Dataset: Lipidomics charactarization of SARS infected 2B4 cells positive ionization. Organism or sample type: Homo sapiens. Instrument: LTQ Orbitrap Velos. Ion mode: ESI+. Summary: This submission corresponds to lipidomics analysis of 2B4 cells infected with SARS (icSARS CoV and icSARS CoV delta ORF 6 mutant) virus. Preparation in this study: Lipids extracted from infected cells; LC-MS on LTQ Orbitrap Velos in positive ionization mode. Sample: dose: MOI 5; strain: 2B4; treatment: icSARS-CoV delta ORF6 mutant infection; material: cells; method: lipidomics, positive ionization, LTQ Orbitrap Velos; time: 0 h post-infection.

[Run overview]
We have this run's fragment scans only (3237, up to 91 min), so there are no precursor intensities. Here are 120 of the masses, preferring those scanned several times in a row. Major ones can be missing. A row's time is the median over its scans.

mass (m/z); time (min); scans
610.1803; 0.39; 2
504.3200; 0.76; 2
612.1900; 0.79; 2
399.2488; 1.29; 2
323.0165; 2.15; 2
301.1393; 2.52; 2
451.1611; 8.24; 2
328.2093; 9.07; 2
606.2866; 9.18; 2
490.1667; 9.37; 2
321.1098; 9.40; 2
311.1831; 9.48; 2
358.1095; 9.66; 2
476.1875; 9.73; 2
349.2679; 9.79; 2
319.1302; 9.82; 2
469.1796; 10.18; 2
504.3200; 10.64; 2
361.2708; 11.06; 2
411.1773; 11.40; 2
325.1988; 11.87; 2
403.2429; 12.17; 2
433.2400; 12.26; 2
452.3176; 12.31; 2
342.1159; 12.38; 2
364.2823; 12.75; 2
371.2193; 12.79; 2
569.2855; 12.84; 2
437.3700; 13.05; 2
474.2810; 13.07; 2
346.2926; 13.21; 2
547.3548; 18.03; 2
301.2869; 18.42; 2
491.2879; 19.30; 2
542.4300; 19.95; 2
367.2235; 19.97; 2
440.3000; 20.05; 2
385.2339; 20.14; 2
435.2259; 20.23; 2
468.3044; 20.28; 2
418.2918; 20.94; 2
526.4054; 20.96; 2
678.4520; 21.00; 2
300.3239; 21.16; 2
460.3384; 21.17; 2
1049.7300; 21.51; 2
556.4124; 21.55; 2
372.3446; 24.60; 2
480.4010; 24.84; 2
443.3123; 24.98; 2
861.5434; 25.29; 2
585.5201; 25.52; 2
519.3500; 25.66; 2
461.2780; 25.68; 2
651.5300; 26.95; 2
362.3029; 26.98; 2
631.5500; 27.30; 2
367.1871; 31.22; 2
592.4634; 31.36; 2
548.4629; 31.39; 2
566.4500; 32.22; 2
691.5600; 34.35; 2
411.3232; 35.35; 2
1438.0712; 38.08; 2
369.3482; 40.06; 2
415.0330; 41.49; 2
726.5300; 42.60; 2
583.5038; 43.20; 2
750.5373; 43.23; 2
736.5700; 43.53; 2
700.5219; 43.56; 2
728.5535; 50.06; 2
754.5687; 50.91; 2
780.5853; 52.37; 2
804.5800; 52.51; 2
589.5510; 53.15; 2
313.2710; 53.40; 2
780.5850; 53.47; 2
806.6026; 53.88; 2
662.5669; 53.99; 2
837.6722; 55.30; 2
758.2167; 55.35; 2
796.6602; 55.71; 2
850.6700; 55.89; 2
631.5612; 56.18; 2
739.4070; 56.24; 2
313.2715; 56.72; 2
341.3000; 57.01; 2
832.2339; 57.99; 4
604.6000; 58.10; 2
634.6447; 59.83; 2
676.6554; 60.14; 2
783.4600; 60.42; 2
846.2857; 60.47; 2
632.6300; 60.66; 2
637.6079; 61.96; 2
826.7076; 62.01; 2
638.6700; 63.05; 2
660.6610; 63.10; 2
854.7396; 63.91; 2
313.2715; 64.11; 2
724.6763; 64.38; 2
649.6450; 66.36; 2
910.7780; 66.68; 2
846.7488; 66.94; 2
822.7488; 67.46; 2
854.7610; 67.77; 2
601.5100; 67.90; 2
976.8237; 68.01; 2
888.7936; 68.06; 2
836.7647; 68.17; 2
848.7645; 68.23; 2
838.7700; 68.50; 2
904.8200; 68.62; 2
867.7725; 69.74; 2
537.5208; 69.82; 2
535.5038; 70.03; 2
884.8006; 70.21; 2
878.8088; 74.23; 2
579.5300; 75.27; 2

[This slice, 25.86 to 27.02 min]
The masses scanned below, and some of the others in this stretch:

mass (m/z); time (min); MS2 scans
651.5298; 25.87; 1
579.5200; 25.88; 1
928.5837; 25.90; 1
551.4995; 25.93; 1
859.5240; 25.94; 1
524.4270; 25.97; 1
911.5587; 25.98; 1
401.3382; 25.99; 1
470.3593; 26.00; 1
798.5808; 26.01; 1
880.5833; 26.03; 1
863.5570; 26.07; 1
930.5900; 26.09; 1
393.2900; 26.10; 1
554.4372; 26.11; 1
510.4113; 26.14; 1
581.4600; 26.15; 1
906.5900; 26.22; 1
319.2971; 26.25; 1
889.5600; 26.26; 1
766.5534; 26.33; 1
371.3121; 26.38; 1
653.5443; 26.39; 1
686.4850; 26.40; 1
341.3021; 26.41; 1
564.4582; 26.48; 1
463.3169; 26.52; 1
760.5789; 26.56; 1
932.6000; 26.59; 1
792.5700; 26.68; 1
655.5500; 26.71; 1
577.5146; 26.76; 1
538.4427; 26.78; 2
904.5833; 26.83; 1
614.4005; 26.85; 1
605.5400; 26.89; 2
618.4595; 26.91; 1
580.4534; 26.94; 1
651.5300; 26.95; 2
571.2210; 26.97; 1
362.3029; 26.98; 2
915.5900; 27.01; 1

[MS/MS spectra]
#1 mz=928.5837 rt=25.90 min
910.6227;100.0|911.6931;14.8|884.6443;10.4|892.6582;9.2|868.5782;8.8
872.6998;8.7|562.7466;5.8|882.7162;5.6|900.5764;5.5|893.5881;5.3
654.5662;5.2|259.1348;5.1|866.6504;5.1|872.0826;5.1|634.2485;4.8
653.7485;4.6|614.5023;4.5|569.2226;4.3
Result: Tentative composition C49H87NO13P+. This scan alone may not settle the call. Some main peaks are unassigned, so the spectrum may be mixed.

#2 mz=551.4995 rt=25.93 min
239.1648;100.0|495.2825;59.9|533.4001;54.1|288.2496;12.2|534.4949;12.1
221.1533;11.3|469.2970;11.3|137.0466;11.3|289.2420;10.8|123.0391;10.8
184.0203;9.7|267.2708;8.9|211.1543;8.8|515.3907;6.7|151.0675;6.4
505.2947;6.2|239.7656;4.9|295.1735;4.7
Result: Ion formula C35H67O4+; adduct and structure open. This scan alone may not settle the call.

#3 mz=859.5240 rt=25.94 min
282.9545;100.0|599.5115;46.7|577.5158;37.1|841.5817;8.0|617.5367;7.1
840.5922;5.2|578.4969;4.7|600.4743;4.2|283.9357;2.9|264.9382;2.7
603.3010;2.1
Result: Tentative composition C43H81NaO13P+. This ion alone may not settle the call.

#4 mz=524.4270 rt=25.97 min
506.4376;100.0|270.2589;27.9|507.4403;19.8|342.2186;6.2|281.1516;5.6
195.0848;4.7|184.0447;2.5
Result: Ion formula C31H58NO5+; adduct and structure open. This scan alone may not settle the call.

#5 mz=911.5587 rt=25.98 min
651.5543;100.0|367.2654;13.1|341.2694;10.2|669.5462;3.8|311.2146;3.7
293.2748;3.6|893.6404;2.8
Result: Likely the lipid PI 40:6 (C49H83O13P, [M+H]+). This scan alone may not settle the call. Confidence 0.75.
Annotated peaks:
- 651.5543 C40H75O6+
- 367.2654 C18H39O7+

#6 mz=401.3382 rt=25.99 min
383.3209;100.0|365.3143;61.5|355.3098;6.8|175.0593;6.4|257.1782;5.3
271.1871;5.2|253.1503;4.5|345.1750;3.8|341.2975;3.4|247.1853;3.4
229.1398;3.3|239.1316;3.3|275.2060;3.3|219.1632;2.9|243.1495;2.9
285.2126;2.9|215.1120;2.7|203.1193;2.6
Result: Ion C27H45O2+, likely [M+H]+ of C27H44O2; structure open. Some main peaks are unassigned, so the spectrum may be mixed.

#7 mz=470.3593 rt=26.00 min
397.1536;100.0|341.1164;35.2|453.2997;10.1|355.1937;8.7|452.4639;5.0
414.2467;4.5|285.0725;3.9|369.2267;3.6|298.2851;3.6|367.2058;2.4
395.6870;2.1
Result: Ion formula C30H48NO3+; adduct and structure open. This scan alone may not settle the call. Some main peaks are unassigned, so the spectrum may be mixed.

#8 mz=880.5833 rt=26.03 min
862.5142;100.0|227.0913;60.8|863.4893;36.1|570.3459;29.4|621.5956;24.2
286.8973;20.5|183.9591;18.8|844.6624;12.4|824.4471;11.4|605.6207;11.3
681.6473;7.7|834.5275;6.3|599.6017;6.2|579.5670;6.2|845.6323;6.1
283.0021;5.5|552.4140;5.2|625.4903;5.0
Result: Tentative composition C45H87NO13P+. This scan alone may not settle the call. Some main peaks are unassigned, so the spectrum may be mixed.

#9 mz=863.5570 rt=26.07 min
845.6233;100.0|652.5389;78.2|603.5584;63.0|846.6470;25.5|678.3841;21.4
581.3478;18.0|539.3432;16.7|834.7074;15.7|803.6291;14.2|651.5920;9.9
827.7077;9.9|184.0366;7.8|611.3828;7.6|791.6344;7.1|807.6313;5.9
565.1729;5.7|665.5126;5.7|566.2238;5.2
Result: Tentative composition C45H84O13P+. This scan alone may not settle the call.

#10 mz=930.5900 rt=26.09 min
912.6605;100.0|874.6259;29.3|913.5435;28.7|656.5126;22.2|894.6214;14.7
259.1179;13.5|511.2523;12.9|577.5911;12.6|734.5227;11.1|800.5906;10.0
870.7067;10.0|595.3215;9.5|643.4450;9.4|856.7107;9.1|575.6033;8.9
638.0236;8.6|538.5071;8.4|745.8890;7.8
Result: Tentative composition C49H87NO13P+. The selected precursor is its M+2 isotope peak.

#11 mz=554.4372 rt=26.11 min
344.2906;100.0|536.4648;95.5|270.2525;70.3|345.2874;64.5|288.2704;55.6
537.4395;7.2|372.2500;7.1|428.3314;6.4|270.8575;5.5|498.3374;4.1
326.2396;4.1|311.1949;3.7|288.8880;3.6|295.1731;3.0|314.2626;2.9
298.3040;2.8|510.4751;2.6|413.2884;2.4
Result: Tentative composition C32H60NO6+. This scan alone may not settle the call.

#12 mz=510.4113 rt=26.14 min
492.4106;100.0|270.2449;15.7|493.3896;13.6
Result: Tentative composition C30H56NO5+. This scan alone may not settle the call. Some main peaks are unassigned, so the spectrum may be mixed.

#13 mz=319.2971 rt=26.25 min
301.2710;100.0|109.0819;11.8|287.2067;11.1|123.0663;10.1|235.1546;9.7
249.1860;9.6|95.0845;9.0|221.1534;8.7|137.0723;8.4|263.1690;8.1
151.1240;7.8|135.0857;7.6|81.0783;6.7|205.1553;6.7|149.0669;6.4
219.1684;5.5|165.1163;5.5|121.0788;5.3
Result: Ion formula C22H39O+; adduct and structure open. This scan alone may not settle the call. Some main peaks are unassigned, so the spectrum may be mixed.

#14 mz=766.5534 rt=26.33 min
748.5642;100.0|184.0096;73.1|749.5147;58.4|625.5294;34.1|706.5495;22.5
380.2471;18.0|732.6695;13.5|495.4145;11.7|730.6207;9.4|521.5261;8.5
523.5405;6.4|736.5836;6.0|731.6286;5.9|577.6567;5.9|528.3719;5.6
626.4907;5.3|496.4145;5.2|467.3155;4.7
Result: Tentative composition C40H81NO10P+. This scan alone may not settle the call.

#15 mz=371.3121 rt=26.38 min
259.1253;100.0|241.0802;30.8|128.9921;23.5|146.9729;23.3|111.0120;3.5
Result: Ion formula C22H43O4+; adduct and structure open. This scan alone may not settle the call. Some main peaks are unassigned, so the spectrum may be mixed.

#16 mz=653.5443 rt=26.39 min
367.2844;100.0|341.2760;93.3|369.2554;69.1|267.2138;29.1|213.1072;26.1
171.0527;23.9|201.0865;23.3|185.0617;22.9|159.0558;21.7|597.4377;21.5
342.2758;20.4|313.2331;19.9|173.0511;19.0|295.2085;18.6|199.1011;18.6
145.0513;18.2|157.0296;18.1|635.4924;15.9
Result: Ion formula C43H73O4+; adduct and structure open. This scan alone may not settle the call. Some main peaks are unassigned, so the spectrum may be mixed.

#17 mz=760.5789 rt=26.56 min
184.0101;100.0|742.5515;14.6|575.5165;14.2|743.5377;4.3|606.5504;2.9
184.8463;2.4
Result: Ion formula C42H83NO8P+; adduct and structure open. This scan alone may not settle the call.

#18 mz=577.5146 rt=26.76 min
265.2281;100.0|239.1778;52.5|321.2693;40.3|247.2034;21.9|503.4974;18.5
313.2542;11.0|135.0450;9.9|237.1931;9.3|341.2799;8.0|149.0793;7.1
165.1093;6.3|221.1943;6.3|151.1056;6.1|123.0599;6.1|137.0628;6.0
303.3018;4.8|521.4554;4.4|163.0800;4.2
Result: Tentative composition C37H69O4+. This scan alone may not settle the call.

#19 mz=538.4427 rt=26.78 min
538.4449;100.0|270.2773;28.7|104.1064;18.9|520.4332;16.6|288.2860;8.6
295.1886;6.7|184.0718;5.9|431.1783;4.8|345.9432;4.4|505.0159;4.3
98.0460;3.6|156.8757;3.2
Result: Tentative composition C32H60NO5+. Confidence 0.88.
Annotated peaks:
- 538.4449 C32H60NO5+ (precursor)
- 520.4332 C32H58NO4+
- 295.1886 C17H27O4+
- 270.2773 C17H36NO+
- 104.1064 C5H14NO+

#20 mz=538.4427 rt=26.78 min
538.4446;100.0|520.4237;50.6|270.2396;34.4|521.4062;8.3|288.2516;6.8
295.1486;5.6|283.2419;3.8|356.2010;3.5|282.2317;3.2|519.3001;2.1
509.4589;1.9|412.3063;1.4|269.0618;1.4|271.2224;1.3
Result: Tentative composition C32H60NO5+. This scan alone may not settle the call.

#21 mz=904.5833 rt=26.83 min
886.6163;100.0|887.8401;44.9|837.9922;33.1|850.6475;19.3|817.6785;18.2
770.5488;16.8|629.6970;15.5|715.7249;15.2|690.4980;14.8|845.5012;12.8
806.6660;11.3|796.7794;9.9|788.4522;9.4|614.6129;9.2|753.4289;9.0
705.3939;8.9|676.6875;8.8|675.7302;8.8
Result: Tentative composition C47H87NO13P+. Some main peaks are unassigned, so the spectrum may be mixed.

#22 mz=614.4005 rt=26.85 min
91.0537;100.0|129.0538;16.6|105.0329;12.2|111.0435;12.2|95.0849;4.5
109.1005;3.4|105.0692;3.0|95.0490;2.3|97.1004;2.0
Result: Ion C36H56NO7+, likely [M+NH4]+ of C36H52O7; structure open. Confidence 0.87.
Annotated peaks:
- 129.0538 C6H9O3+
- 111.0435 C6H7O2+
- 105.0329 C7H5O+
- 95.0849 C7H11+
- 91.0537 C7H7+

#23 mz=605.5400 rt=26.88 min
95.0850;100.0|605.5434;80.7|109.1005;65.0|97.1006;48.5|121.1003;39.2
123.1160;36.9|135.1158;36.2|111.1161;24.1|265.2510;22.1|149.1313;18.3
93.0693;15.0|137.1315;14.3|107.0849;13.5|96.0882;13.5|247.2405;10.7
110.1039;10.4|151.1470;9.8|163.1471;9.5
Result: Low-mass fragments fit 163.1471 C12H19+, 151.1470 C11H19+, 149.1313 C11H17+, 137.1315 C10H17+, 135.1158 C10H15+, 123.1160 C9H15+, 121.1003 C9H13+, 111.1161 C8H15+, 109.1005 C8H13+, 107.0849 C8H11+, 97.1006 C7H13+, 95.0850 C7H11+, 93.0693 C7H9+. Candidate ion formulas, none certain: C34H73N2O6+, score 0.16.

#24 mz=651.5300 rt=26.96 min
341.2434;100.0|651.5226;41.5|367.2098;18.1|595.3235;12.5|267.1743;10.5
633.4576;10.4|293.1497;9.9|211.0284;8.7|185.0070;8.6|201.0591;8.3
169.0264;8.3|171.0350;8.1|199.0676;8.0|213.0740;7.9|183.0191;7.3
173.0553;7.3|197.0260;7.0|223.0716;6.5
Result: Ion formula C43H71O4+; adduct and structure open. This scan alone may not settle the call. Some main peaks are unassigned, so the spectrum may be mixed.

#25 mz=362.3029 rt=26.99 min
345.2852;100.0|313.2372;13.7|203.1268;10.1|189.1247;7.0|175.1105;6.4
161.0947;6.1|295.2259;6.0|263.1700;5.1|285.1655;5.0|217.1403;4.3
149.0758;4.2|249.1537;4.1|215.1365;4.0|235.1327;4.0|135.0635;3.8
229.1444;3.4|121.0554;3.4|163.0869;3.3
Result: Tentative composition C23H40NO2+. Some main peaks are unassigned, so the spectrum may be mixed.

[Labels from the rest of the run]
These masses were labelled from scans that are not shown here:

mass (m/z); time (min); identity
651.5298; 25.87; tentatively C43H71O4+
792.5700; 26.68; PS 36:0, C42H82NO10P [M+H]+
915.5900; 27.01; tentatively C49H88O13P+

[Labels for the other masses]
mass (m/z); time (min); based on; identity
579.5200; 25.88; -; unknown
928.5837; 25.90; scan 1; tentatively C49H87NO13P+ (the spectrum may be mixed)
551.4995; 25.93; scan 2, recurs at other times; probably C35H67O4+ (perhaps background, or a peak's tail)
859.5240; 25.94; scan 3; tentatively C43H81NaO13P+
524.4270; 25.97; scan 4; probably C31H58NO5+
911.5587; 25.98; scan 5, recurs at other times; likely PI 40:6, C49H83O13P [M+H]+ (perhaps background, or a peak's tail)
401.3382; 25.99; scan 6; probably C27H44O2 [M+H]+ (the spectrum may be mixed)
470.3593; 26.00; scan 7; probably C30H48NO3+ (the spectrum may be mixed)
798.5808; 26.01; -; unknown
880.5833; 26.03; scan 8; tentatively C45H87NO13P+ (the spectrum may be mixed)
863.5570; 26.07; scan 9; tentatively C45H84O13P+
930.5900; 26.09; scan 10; perhaps an isotope peak of C49H87NO13P+
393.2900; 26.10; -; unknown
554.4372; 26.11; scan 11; tentatively C32H60NO6+
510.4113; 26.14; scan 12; tentatively C30H56NO5+ (the spectrum may be mixed)
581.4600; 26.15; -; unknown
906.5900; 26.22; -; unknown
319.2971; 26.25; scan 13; probably C22H39O+ (the spectrum may be mixed)
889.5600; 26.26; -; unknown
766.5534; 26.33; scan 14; tentatively C40H81NO10P+
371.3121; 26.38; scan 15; probably C22H43O4+ (the spectrum may be mixed)
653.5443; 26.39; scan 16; probably C43H73O4+ (the spectrum may be mixed)
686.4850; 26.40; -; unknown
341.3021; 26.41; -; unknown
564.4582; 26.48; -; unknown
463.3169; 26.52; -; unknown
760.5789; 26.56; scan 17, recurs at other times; probably C42H83NO8P+ (perhaps background, or a peak's tail)
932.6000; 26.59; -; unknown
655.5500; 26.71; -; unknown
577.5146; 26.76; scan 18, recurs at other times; tentatively C37H69O4+ (perhaps background, or a peak's tail)
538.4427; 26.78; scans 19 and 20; tentatively C32H60NO5+
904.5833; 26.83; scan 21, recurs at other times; tentatively C47H87NO13P+ (the spectrum may be mixed) (perhaps background, or a peak's tail)
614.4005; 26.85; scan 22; probably C36H52O7 [M+NH4]+
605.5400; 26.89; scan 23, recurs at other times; unknown (perhaps background, or a peak's tail)
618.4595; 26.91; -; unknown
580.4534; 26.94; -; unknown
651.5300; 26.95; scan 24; probably C43H71O4+ (the spectrum may be mixed)
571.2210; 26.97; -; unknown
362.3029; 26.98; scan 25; tentatively C23H40NO2+ (the spectrum may be mixed)